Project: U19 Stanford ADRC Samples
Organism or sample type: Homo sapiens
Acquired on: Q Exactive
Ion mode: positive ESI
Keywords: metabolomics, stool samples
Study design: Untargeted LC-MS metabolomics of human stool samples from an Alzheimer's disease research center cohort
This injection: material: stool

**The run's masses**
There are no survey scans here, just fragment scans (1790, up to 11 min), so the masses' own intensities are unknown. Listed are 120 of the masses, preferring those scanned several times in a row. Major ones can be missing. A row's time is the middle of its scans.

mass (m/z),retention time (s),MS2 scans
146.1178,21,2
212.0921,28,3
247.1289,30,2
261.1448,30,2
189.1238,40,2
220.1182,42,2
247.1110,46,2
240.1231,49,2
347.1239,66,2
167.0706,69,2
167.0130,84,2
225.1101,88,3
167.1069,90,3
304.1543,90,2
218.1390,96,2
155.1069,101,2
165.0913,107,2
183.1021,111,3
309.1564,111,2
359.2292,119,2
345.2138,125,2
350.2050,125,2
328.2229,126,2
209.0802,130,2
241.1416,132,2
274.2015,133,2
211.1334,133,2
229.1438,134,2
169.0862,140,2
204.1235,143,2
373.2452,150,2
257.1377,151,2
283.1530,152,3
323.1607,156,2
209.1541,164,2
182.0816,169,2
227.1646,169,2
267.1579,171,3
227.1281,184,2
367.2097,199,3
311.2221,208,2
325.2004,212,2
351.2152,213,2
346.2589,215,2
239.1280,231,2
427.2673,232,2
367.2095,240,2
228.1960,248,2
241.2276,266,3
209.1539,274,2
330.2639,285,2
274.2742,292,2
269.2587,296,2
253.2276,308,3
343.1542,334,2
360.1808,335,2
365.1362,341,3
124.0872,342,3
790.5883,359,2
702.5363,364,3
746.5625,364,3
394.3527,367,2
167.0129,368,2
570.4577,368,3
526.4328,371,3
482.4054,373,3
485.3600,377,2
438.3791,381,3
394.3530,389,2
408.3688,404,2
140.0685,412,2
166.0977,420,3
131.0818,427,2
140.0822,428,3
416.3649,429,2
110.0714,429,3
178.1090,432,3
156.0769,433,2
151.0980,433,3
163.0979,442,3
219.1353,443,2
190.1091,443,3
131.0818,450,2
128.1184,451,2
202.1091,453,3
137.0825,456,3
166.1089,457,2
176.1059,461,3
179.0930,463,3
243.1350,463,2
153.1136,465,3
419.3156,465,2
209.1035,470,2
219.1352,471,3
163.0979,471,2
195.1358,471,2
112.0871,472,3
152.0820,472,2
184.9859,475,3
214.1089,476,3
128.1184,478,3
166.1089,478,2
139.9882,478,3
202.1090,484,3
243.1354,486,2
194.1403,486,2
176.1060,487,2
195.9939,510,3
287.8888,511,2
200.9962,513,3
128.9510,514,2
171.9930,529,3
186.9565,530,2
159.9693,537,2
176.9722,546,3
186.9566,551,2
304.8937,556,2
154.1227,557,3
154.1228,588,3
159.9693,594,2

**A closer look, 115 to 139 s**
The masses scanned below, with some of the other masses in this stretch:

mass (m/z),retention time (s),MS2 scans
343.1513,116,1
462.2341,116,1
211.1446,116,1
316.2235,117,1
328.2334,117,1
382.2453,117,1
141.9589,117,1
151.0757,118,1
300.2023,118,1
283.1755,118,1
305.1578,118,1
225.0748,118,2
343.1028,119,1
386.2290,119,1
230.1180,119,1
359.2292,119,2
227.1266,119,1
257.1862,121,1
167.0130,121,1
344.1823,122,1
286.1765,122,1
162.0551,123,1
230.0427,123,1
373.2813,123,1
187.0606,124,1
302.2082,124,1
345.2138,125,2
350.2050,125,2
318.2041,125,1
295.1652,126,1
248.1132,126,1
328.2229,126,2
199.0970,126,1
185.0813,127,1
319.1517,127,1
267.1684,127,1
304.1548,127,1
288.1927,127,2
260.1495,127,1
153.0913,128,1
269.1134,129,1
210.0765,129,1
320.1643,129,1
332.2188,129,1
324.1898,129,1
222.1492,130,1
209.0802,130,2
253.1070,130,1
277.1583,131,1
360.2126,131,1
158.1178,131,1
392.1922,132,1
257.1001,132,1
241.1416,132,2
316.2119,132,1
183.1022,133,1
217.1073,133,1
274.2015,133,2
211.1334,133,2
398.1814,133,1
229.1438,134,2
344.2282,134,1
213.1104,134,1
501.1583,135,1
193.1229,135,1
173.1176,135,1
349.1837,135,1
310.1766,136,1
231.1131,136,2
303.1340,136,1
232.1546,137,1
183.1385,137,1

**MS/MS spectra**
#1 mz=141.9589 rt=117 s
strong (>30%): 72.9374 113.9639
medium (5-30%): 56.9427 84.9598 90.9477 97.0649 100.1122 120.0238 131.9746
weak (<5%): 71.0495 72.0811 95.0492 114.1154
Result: Likely inorganic or metal-containing ion.

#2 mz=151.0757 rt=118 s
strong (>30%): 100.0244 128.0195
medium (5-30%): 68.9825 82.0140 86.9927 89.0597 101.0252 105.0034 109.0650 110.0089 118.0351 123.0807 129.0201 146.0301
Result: Ion formula probably C9H11O2+. A better scan would help confirm this. Much of the strong signal is not assigned to this ion.

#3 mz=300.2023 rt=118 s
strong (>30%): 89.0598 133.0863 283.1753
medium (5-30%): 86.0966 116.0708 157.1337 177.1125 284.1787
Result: C12H26O7, seen as [M+NH4]+; assigned to Hexaethylene glycol, OCCOCCOCCOCCOCCOCCO. Class: Organooxygen compounds.
Peaks: m/z 89.0598 C4H9O2+ (piece *CCOCCO); m/z 133.0863 C6H13O3+ (piece *CCOCCOCCO); m/z 283.1753 C12H27O7+
Chance of each structure for C12H26O7 [M+NH4]+: Hexaethylene glycol, OCCOCCOCCOCCOCCOCCO (0.98); something else (0.02)

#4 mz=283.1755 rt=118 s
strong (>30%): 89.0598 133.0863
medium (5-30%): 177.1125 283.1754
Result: Elutes with scan 3, and the two masses fit one molecule, C12H26O7, as [M+NH4]+ there and [M+H]+ here. C12H26O7, seen as [M+H]+. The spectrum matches Hexaethylene glycol, OCCOCCOCCOCCOCCOCCO (MSI level 2).
Peaks: m/z 89.0598 C4H9O2+ (piece *CCOCCO); m/z 133.0863 C6H13O3+ (piece *CCOCCOCCO); m/z 177.1125 C8H17O4+ (piece *CCOCCOCCOCCO); m/z 283.1754 C12H27O7+ (precursor)

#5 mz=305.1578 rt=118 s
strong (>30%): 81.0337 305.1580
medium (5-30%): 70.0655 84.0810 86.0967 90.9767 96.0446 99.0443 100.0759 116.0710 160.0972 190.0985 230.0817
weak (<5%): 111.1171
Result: Appears at about the same time as scan 3, and together they fit one molecule, C12H26O7, as [M+NH4]+ there and [M+Na]+ here. Going by this scan only: Fragments with one fitting formula: 160.0972 C7H14NO3+, 116.0710 C5H10NO2+, 111.1171 C8H15+, 100.0759 C5H10NO+, 99.0443 C5H7O2+, 96.0446 C5H6NO+, 86.0967 C5H12N+, 84.0810 C5H10N+, 81.0337 C5H5O+, 70.0655 C4H8N+. Commonly read as 86.0967 (leucine or isoleucine immonium), 84.0810 (lysine or pipecolate immonium), 70.0655 (proline immonium), though other structures fit. Formula: undetermined. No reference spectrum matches.

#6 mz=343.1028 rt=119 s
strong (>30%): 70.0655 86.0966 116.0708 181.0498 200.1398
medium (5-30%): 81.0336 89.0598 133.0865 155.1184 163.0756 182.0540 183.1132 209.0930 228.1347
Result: Losses from the precursor: C6H10O5 to 181.0498. Fragments with one fitting formula: 133.0865 C6H13O3+, 116.0708 C5H10NO2+, 89.0598 C4H9O2+, 86.0966 C5H12N+, 81.0336 C5H5O+, 70.0655 C4H8N+. Commonly read as 89.0598 (polyethylene glycol unit), 86.0966 (leucine or isoleucine immonium), 70.0655 (proline immonium), though other structures fit. Formula: undetermined. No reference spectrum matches.

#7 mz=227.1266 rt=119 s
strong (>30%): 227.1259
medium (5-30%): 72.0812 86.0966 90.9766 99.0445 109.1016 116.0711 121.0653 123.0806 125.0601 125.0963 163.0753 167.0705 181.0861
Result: Fragments with one fitting formula: 125.0963 C8H13O+, 125.0601 C7H9O2+, 123.0806 C8H11O+, 121.0653 C8H9O+, 109.1016 C8H13+, 99.0445 C5H7O2+, 86.0966 C5H12N+, 72.0812 C4H10N+. Commonly read as 86.0966 (leucine or isoleucine immonium), though other structures fit. Formula: undetermined. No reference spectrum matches.

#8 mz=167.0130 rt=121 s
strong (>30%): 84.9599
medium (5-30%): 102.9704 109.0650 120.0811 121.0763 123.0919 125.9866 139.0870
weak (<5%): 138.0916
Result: Likely inorganic or metal-containing ion. A better scan would help confirm this.

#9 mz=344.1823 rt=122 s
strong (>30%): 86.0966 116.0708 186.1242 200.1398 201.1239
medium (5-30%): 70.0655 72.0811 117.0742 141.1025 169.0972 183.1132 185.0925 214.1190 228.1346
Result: Tentatively Asp-Ile-Pro, CCC(C)C(NC(=O)C(N)CC(=O)O)C(=O)N1CCCC1C(=O)O or a related isomer (C15H25N3O6, [M+H]+). Class: Carboxylic acids and derivatives.
Peaks: m/z 70.0655 C4H8N+; m/z 72.0811 C4H10N+; m/z 86.0966 C5H12N+; m/z 116.0708 C5H10NO2+; m/z 141.1025 C7H13N2O+; m/z 169.0972 C8H13N2O2+; m/z 183.1132 C9H15N2O2+; m/z 185.0925 C8H13N2O3+; m/z 186.1242 C8H16N3O2+; m/z 200.1398 C9H18N3O2+; m/z 201.1239 C9H17N2O3+; m/z 214.1190 C9H16N3O3+; m/z 228.1346 C10H18N3O3+

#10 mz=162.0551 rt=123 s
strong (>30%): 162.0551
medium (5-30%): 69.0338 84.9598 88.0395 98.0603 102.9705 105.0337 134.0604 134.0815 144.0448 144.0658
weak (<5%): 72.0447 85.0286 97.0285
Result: Likely formula C9H7NO2 ([M+H]+, ion C9H8NO2+).

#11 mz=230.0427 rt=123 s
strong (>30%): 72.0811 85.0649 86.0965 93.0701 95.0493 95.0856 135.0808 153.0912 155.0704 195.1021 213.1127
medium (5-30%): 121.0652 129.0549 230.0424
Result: The ion is C10H9NNaO4+. Another ion of the same compound would help confirm this. Much of the strong signal is not assigned to this ion.

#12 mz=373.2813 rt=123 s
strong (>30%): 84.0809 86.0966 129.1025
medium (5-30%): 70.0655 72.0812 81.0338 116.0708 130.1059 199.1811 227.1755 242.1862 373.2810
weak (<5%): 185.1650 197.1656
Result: Tentatively Lys-Ile-Leu, CCC(C)C(NC(=O)C(N)CCCCN)C(=O)NC(CC(C)C)C(=O)O or a related isomer (C18H36N4O4, [M+H]+). Class: Polypeptides.
Peaks: m/z 70.0655 C4H8N+; m/z 72.0812 C4H10N+; m/z 81.0338 C5H5O+; m/z 84.0809 C5H10N+; m/z 86.0966 C5H12N+; m/z 116.0708 C5H10NO2+; m/z 129.1025 C6H13N2O+; m/z 185.1650 C10H21N2O+; m/z 197.1656 C11H21N2O+; m/z 199.1811 C11H23N2O+; m/z 227.1755 C12H23N2O2+; m/z 242.1862 C12H24N3O2+; m/z 373.2810 C18H37N4O4+ (precursor)

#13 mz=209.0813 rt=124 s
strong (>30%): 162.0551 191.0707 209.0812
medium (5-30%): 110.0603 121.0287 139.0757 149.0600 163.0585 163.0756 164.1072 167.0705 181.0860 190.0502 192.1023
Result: Likely formula C11H12O4 ([M+H]+, ion C11H13O4+).

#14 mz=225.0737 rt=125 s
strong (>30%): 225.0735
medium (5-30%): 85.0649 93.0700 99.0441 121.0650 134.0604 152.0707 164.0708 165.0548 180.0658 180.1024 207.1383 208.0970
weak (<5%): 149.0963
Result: Likely formula C9H14O5 ([M+Na]+, ion C9H14NaO5+).

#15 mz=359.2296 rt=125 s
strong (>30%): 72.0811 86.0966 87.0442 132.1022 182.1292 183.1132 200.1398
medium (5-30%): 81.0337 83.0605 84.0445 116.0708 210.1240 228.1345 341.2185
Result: Tentatively Gln-Val-Leu, CC(C)CC(NC(=O)C(NC(=O)C(N)CCC(N)=O)C(C)C)C(=O)O or a related isomer (C16H30N4O5, [M+H]+).
Peaks: m/z 72.0811 C4H10N+; m/z 81.0337 C5H5O+; m/z 83.0605 C4H7N2+; m/z 84.0445 C4H6NO+; m/z 86.0966 C5H12N+; m/z 87.0442 C4H7O2+; m/z 116.0708 C5H10NO2+; m/z 132.1022 C6H14NO2+; m/z 182.1292 C9H16N3O+; m/z 183.1132 C9H15N2O2+; m/z 200.1398 C9H18N3O2+; m/z 210.1240 C10H16N3O2+; m/z 228.1345 C10H18N3O3+; m/z 341.2185 C16H29N4O4+
Chance of each structure for C16H30N4O5 [M+H]+: Gln-Val-Leu, CC(C)CC(NC(=O)C(NC(=O)C(N)CCC(N)=O)C(C)C)C(=O)O (0.33); Gln-Val-Ile, CCC(C)C(NC(=O)C(NC(=O)C(N)CCC(N)=O)C(C)C)C(=O)O (0.12); something else (0.55)

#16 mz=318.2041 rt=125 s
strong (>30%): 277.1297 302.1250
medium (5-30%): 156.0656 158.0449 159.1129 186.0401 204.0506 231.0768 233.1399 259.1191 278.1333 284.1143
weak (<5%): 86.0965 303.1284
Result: Likely formula C14H27N3O5 ([M+H]+, ion C14H28N3O5+). Much of the strong signal is not assigned to this ion.

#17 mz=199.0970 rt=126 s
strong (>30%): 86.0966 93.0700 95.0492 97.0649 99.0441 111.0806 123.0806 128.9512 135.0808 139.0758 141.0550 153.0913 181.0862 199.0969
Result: Losses from the precursor: H2O to 181.0862, CH2O2 to 153.0913, C2H4O2 to 139.0758, CH2O2 + H2O to 135.0808. Fragments with one fitting formula: 141.0550 C7H9O3+, 139.0758 C8H11O2+, 135.0808 C9H11O+, 123.0806 C8H11O+, 111.0806 C7H11O+, 99.0441 C5H7O2+, 97.0649 C6H9O+, 95.0492 C6H7O+, 93.0700 C7H9+. Formula: undetermined. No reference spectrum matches.

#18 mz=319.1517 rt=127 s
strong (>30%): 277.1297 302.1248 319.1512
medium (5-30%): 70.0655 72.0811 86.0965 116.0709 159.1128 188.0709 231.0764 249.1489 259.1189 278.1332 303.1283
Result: Ion formula probably C14H19N6O3+. A better scan would help confirm this.
Peaks: m/z 70.0655 C4H8N+; m/z 72.0811 C4H10N+; m/z 86.0965 C5H12N+; m/z 116.0709 C5H10NO2+; m/z 159.1128 C7H15N2O2+; m/z 188.0709 C11H10NO2+; m/z 231.0764 C12H11N2O3+; m/z 259.1189 C13H15N4O2+; m/z 277.1297 C13H17N4O3+; m/z 302.1248 C14H16N5O3+; m/z 319.1512 C14H19N6O3+ (precursor)

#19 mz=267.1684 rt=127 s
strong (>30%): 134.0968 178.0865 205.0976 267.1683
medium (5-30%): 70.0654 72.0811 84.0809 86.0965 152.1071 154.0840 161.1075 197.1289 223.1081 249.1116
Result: The ion is C12H24N2NaO3+.
Peaks: m/z 70.0654 C4H8N+; m/z 72.0811 C4H10N+; m/z 84.0809 C5H10N+; m/z 86.0965 C5H12N+; m/z 134.0968 C9H12N+; m/z 152.1071 C9H14NO+; m/z 154.0840 C6H13NNaO2+; m/z 161.1075 C10H13N2+; m/z 197.1289 C10H17N2O2+; m/z 267.1683 C12H24N2NaO3+ (precursor)
Chance of each structure for C12H24N2O3 [M+Na]+: Leucylleucine, CC(C)CC(N)C(=O)NC(CC(C)C)C(=O)O (0.08); H-Ile-Leu-OH, CCC(C)C(N)C(=O)NC(CC(C)C)C(=O)O (0.06); Isoleucylisoleucine, CCC(C)C(N)C(=O)NC(C(=O)O)C(C)CC (0.05); something else (0.81)

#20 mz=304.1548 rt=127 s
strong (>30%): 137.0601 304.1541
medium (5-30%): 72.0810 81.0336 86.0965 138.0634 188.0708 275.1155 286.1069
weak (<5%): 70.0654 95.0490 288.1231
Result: Likely formula C17H21NO4 ([M+H]+, ion C17H22NO4+).
Peaks: m/z 70.0654 C4H8N+; m/z 72.0810 C4H10N+; m/z 81.0336 C5H5O+; m/z 86.0965 C5H12N+; m/z 95.0490 C6H7O+; m/z 137.0601 C8H9O2+; m/z 188.0708 C11H10NO2+; m/z 275.1155 C15H17NO4+•; m/z 288.1231 C16H18NO4+; m/z 304.1541 C17H22NO4+ (precursor)

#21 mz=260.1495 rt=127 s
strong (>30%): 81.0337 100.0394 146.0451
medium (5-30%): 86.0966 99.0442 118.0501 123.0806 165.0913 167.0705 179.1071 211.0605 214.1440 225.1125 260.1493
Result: Likely formula C12H21NO5 ([M+H]+, ion C12H22NO5+). Class: Carboxylic acids and derivatives.
Peaks: m/z 81.0337 C5H5O+; m/z 86.0966 C5H12N+; m/z 99.0442 C5H7O2+; m/z 100.0394 C4H6NO2+; m/z 118.0501 C4H8NO3+; m/z 123.0806 C8H11O+; m/z 146.0451 C5H8NO4+; m/z 165.0913 C10H13O2+; m/z 167.0705 C9H11O3+; m/z 179.1071 C11H15O2+; m/z 214.1440 C11H20NO3+; m/z 225.1125 C12H17O4+; m/z 260.1493 C12H22NO5+ (precursor)

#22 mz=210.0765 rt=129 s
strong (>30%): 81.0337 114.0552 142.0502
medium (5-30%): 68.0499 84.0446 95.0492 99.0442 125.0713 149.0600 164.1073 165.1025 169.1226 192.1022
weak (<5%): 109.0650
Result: The ion is C10H12NO4+. Class: Carboxylic acids and derivatives.
Peaks: m/z 68.0499 C4H6N+; m/z 81.0337 C5H5O+; m/z 84.0446 C4H6NO+; m/z 95.0492 C6H7O+; m/z 99.0442 C5H7O2+; m/z 109.0650 C7H9O+; m/z 114.0552 C5H8NO2+; m/z 142.0502 C6H8NO3+; m/z 149.0600 C9H9O2+

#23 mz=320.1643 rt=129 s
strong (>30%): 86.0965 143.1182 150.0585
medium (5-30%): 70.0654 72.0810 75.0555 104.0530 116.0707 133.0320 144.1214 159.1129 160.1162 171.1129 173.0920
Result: Likely formula C13H25N3O4S ([M+H]+, ion C13H26N3O4S+).
Peaks: m/z 70.0654 C4H8N+; m/z 72.0810 C4H10N+; m/z 75.0555 C2H7N2O+; m/z 86.0965 C5H12N+; m/z 104.0530 C4H10NS+; m/z 116.0707 C5H10NO2+; m/z 133.0320 C5H9O2S+; m/z 143.1182 C7H15N2O+; m/z 150.0585 C5H12NO2S+; m/z 159.1129 C7H15N2O2+; m/z 160.1162 C8H18NS+; m/z 171.1129 C8H15N2O2+; m/z 173.0920 C7H13N2O3+
Chance of each structure for C13H25N3O4S [M+H]+: Gly-Ile-Met, CCC(C)C(NC(=O)CN)C(=O)NC(CCSC)C(=O)O (0.18); something else (0.82)

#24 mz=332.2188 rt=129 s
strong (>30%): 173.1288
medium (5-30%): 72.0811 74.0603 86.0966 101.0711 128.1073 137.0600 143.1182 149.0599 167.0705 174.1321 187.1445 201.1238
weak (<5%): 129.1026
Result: Likely formula C15H29N3O5 ([M+H]+, ion C15H30N3O5+).
Peaks: m/z 72.0811 C4H10N+; m/z 74.0603 C3H8NO+; m/z 86.0966 C5H12N+; m/z 101.0711 C4H9N2O+; m/z 128.1073 C7H14NO+; m/z 129.1026 C6H13N2O+; m/z 137.0600 C8H9O2+; m/z 143.1182 C7H15N2O+; m/z 149.0599 C9H9O2+; m/z 167.0705 C9H11O3+; m/z 173.1288 C8H17N2O2+; m/z 187.1445 C9H19N2O2+; m/z 201.1238 C9H17N2O3+
Chance of each structure for C15H29N3O5 [M+H]+: Thr-Val-Leu, CC(C)CC(NC(=O)C(NC(=O)C(N)C(C)O)C(C)C)C(=O)O (0.20); Thr-Val-Ile, CCC(C)C(NC(=O)C(NC(=O)C(N)C(C)O)C(C)C)C(=O)O (0.14); something else (0.66)

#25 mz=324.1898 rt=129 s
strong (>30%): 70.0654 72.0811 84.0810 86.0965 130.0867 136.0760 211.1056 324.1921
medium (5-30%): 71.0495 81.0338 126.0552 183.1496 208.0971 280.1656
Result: Fragments with one fitting formula: 130.0867 C6H12NO2+, 126.0552 C6H8NO2+, 86.0965 C5H12N+, 84.0810 C5H10N+, 81.0338 C5H5O+, 72.0811 C4H10N+, 71.0495 C4H7O+, 70.0654 C4H8N+. Commonly read as 86.0965 (leucine or isoleucine immonium), 84.0810 (lysine or pipecolate immonium), 70.0654 (proline immonium), though other structures fit. Formula: undetermined. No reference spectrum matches.

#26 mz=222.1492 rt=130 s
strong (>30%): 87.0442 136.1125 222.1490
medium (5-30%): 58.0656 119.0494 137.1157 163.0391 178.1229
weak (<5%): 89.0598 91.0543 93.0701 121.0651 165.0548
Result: The ion is C13H20NO2+.
Peaks: m/z 58.0656 C3H8N+; m/z 87.0442 C4H7O2+; m/z 91.0543 C7H7+; m/z 93.0701 C7H9+; m/z 119.0494 C8H7O+; m/z 121.0651 C8H9O+; m/z 136.1125 C9H14N+; m/z 178.1229 C11H16NO+; m/z 222.1490 C13H20NO2+ (precursor)

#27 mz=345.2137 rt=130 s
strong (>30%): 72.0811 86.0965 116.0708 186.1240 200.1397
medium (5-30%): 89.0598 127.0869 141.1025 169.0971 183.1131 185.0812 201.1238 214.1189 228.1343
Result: Likely formula C15H28N4O5 ([M+H]+, ion C15H29N4O5+).
Peaks: m/z 72.0811 C4H10N+; m/z 86.0965 C5H12N+; m/z 89.0598 C4H9O2+; m/z 116.0708 C5H10NO2+; m/z 127.0869 C6H11N2O+; m/z 141.1025 C7H13N2O+; m/z 169.0971 C8H13N2O2+; m/z 183.1131 C9H15N2O2+; m/z 185.0812 C9H13O4+; m/z 186.1240 C8H16N3O2+; m/z 200.1397 C9H18N3O2+; m/z 201.1238 C9H17N2O3+; m/z 214.1189 C9H16N3O3+; m/z 228.1343 C10H18N3O3+

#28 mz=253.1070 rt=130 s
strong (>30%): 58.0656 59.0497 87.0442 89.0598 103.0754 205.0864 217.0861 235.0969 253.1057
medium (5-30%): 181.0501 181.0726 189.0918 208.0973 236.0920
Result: Losses from the precursor: H2O to 235.0969, 2 H2O to 217.0861, CH2O2 + H2O to 189.0918. Fragments with one fitting formula: 103.0754 C5H11O2+, 89.0598 C4H9O2+, 87.0442 C4H7O2+, 59.0497 C3H7O+, 58.0656 C3H8N+. Commonly read as 89.0598 (polyethylene glycol unit), though other structures fit. Formula: undetermined. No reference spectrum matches.

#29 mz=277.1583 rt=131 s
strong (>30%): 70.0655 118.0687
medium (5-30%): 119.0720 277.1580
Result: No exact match. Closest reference: Met-Leu, CSCCC(N)C(=O)NC(CC(C)C)C(=O)O ([M+H]+ 263.1424), shifted by +14.0157 (+CH2). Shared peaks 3, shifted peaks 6. So [M+H]+ of C12H24N2O3S. Suggests one more CH2 (methylated form or homolog).
Peaks: m/z 70.0655 C4H8N+; m/z 118.0687 C5H12NS+; m/z 277.1580 C12H25N2O3S+ (precursor)

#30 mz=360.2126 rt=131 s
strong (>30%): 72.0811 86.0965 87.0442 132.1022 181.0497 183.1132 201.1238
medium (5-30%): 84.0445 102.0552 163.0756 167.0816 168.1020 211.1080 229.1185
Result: Likely formula C16H29N3O6 ([M+H]+, ion C16H30N3O6+).
Peaks: m/z 72.0811 C4H10N+; m/z 84.0445 C4H6NO+; m/z 86.0965 C5H12N+; m/z 87.0442 C4H7O2+; m/z 102.0552 C4H8NO2+; m/z 132.1022 C6H14NO2+; m/z 163.0756 C10H11O2+; m/z 167.0816 C8H11N2O2+; m/z 168.1020 C9H14NO2+; m/z 181.0497 C9H9O4+; m/z 183.1132 C9H15N2O2+; m/z 201.1238 C9H17N2O3+; m/z 211.1080 C10H15N2O3+; m/z 229.1185 C10H17N2O4+
Chance of each structure for C16H29N3O6 [M+H]+: Glu-Val-Leu, CC(C)CC(NC(=O)C(NC(=O)C(N)CCC(=O)O)C(C)C)C(=O)O (0.09); Glu-Val-Ile, CCC(C)C(NC(=O)C(NC(=O)C(N)CCC(=O)O)C(C)C)C(=O)O (0.03); something else (0.88)

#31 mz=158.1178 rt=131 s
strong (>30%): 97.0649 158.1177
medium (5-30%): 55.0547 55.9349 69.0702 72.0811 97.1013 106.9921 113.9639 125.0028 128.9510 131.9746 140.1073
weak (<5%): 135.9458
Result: Likely formula C8H15NO2 ([M+H]+, ion C8H16NO2+). A better scan would help confirm this.
Peaks: m/z 55.0547 C4H7+; m/z 69.0702 C5H9+; m/z 72.0811 C4H10N+; m/z 97.0649 C6H9O+; m/z 97.1013 C7H13+; m/z 140.1073 C8H14NO+; m/z 158.1177 C8H16NO2+ (precursor)

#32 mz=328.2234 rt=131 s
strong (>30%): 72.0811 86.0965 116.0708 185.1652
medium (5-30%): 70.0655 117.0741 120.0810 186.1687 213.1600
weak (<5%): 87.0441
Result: Likely formula C16H29N3O4 ([M+H]+, ion C16H30N3O4+). Class: Carboxylic acids and derivatives.
Peaks: m/z 70.0655 C4H8N+; m/z 72.0811 C4H10N+; m/z 86.0965 C5H12N+; m/z 87.0441 C4H7O2+; m/z 116.0708 C5H10NO2+; m/z 120.0810 C8H10N+; m/z 185.1652 C10H21N2O+; m/z 213.1600 C11H21N2O2+
Chance of each structure for C16H29N3O4 [M+H]+: Ile-Val-Pro, CCC(C)C(N)C(=O)NC(C(=O)N1CCCC1C(=O)O)C(C)C (0.10); Val-Ile-Pro, CCC(C)C(NC(=O)C(N)C(C)C)C(=O)N1CCCC1C(=O)O (0.08); Leu-Val-Pro, CC(C)CC(N)C(=O)NC(C(=O)N1CCCC1C(=O)O)C(C)C (0.06); Val-Leu-Pro, CC(C)CC(NC(=O)C(N)C(C)C)C(=O)N1CCCC1C(=O)O (0.04); something else (0.72)

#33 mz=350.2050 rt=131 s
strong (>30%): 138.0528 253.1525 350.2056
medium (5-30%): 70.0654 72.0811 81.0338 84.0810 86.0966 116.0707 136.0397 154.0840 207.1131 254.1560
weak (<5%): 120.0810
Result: Comes out with scan 32, and together they fit one molecule, C16H29N3O4, as [M+H]+ there and [M+Na]+ here. So this ion is probably C16H29N3NaO4+.
Peaks: m/z 70.0654 C4H8N+; m/z 72.0811 C4H10N+; m/z 81.0338 C5H5O+; m/z 84.0810 C5H10N+; m/z 86.0966 C5H12N+; m/z 116.0707 C5H10NO2+; m/z 120.0810 C8H10N+; m/z 136.0397 C7H6NO2+; m/z 138.0528 C5H9NNaO2+; m/z 154.0840 C6H13NNaO2+; m/z 207.1131 C11H15N2O2+; m/z 253.1525 C11H22N2NaO3+; m/z 350.2056 C16H29N3NaO4+ (precursor)

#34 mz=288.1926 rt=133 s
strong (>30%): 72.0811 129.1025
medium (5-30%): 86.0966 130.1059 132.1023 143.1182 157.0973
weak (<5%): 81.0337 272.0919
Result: Likely formula C13H25N3O4 ([M+H]+, ion C13H26N3O4+).
Peaks: m/z 72.0811 C4H10N+; m/z 81.0337 C5H5O+; m/z 86.0966 C5H12N+; m/z 129.1025 C6H13N2O+; m/z 132.1023 C6H14NO2+; m/z 143.1182 C7H15N2O+; m/z 157.0973 C7H13N2O2+
Chance of each structure for C13H25N3O4 [M+H]+: Gly-Val-Leu, CC(C)CC(NC(=O)C(NC(=O)CN)C(C)C)C(=O)O (0.32); Gly-Val-Ile, CCC(C)C(NC(=O)C(NC(=O)CN)C(C)C)C(=O)O (0.07); something else (0.61)

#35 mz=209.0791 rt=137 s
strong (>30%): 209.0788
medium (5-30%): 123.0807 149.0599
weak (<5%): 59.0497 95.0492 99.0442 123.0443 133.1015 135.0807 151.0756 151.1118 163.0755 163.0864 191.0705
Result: Likely formula C9H14O4 ([M+Na]+, ion C9H14NaO4+). Another ion of the same compound would help confirm this.
Peaks: m/z 59.0497 C3H7O+; m/z 95.0492 C6H7O+; m/z 99.0442 C5H7O2+; m/z 123.0443 C7H7O2+; m/z 123.0807 C8H11O+; m/z 135.0807 C9H11O+; m/z 149.0599 C9H9O2+; m/z 151.0756 C9H11O2+; m/z 209.0788 C9H14NaO4+ (precursor)

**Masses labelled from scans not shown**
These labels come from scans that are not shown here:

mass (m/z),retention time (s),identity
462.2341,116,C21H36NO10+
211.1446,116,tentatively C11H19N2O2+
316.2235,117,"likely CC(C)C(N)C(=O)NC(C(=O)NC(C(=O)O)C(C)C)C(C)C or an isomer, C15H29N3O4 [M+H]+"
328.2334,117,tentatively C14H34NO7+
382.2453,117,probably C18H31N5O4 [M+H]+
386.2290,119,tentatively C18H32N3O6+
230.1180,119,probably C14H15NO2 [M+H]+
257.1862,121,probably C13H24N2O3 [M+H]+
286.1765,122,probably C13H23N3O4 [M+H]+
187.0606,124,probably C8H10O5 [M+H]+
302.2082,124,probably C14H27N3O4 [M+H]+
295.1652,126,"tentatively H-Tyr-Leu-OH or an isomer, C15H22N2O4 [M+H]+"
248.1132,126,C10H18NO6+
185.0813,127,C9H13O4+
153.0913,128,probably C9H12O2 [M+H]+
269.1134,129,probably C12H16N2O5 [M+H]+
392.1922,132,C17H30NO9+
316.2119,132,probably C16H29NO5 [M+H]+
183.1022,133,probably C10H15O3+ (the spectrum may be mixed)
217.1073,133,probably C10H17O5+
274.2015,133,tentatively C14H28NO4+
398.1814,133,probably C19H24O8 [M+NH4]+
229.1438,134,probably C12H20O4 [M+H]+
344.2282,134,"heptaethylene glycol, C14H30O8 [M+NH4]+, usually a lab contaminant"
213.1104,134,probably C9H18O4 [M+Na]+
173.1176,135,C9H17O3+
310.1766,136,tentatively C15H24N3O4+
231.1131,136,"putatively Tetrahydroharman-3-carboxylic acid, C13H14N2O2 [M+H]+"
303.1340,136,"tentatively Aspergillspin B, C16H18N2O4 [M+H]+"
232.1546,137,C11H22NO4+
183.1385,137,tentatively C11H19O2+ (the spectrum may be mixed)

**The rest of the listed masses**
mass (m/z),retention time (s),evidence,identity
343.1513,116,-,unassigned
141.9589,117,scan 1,probably an inorganic or metal-containing ion
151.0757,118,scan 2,tentatively C9H11O2+ (the spectrum may be mixed)
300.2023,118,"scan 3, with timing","probably [M+NH4]+ of the molecule that gives 283.1755 (putatively Hexaethylene glycol), usually a lab contaminant"
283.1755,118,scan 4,"putatively Hexaethylene glycol, C12H26O7 [M+H]+, usually a lab contaminant"
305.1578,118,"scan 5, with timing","probably [M+Na]+ of the molecule that gives 283.1755 (putatively Hexaethylene glycol), usually a lab contaminant"
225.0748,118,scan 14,probably C9H14O5 [M+Na]+
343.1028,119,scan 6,unassigned
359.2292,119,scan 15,"tentatively Gln-Val-Leu or an isomer, C16H30N4O5 [M+H]+"
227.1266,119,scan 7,unassigned
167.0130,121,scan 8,probably an inorganic or metal-containing ion
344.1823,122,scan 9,"tentatively Asp-Ile-Pro or an isomer, C15H25N3O6 [M+H]+"
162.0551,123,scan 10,probably C9H7NO2 [M+H]+
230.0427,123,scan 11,probably C10H9NNaO4+ (the spectrum may be mixed)
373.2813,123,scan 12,"tentatively Lys-Ile-Leu or an isomer, C18H36N4O4 [M+H]+"
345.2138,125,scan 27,probably C15H28N4O5 [M+H]+
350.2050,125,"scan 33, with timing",probably [M+Na]+ of the molecule that gives 328.2229 (C16H29N3O4)
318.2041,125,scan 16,probably C14H27N3O5 [M+H]+ (the spectrum may be mixed)
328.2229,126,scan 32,probably C16H29N3O4 [M+H]+
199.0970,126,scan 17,unassigned
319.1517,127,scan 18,tentatively C14H19N6O3+
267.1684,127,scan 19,C12H24N2NaO3+
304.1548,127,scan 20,probably C17H21NO4 [M+H]+
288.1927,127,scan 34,probably C13H25N3O4 [M+H]+
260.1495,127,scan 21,probably C12H21NO5 [M+H]+
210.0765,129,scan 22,C10H12NO4+
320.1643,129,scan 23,probably C13H25N3O4S [M+H]+
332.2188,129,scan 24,probably C15H29N3O5 [M+H]+
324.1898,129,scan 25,unassigned
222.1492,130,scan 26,C13H20NO2+
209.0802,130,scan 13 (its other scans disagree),probably C11H12O4 [M+H]+
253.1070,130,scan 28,unassigned
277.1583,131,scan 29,probably C12H24N2O3S [M+H]+
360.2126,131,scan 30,probably C16H29N3O6 [M+H]+
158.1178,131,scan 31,probably C8H15NO2 [M+H]+
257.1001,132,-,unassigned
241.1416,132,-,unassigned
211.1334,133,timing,probably [M+H-H2O]+ of the molecule that gives 229.1438 (C12H20O4)
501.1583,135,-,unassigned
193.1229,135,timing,probably [M+H-2H2O]+ of the molecule that gives 229.1438 (C12H20O4)
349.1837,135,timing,"probably [M+Na]+ of the molecule that gives 344.2282 (heptaethylene glycol), usually a lab contaminant"

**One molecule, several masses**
- At 118 s, 3 masses probably come from one molecule, putatively Hexaethylene glycol (C12H26O7), usually a lab contaminant: 283.1755 [M+H]+, 305.1578 [M+Na]+ and 300.2023 [M+NH4]+.
- At 126 s, 2 masses probably come from one molecule, C16H29N3O4: 328.2229 [M+H]+ and 350.2050 [M+Na]+.
- At 134 s, 3 masses probably come from one molecule, C12H20O4: 229.1438 [M+H]+, 211.1334 [M+H-H2O]+ and 193.1229 [M+H-2H2O]+.
- At 134 s, 2 masses probably come from one molecule, heptaethylene glycol (C14H30O8), usually a lab contaminant: 344.2282 [M+NH4]+ and 349.1837 [M+Na]+.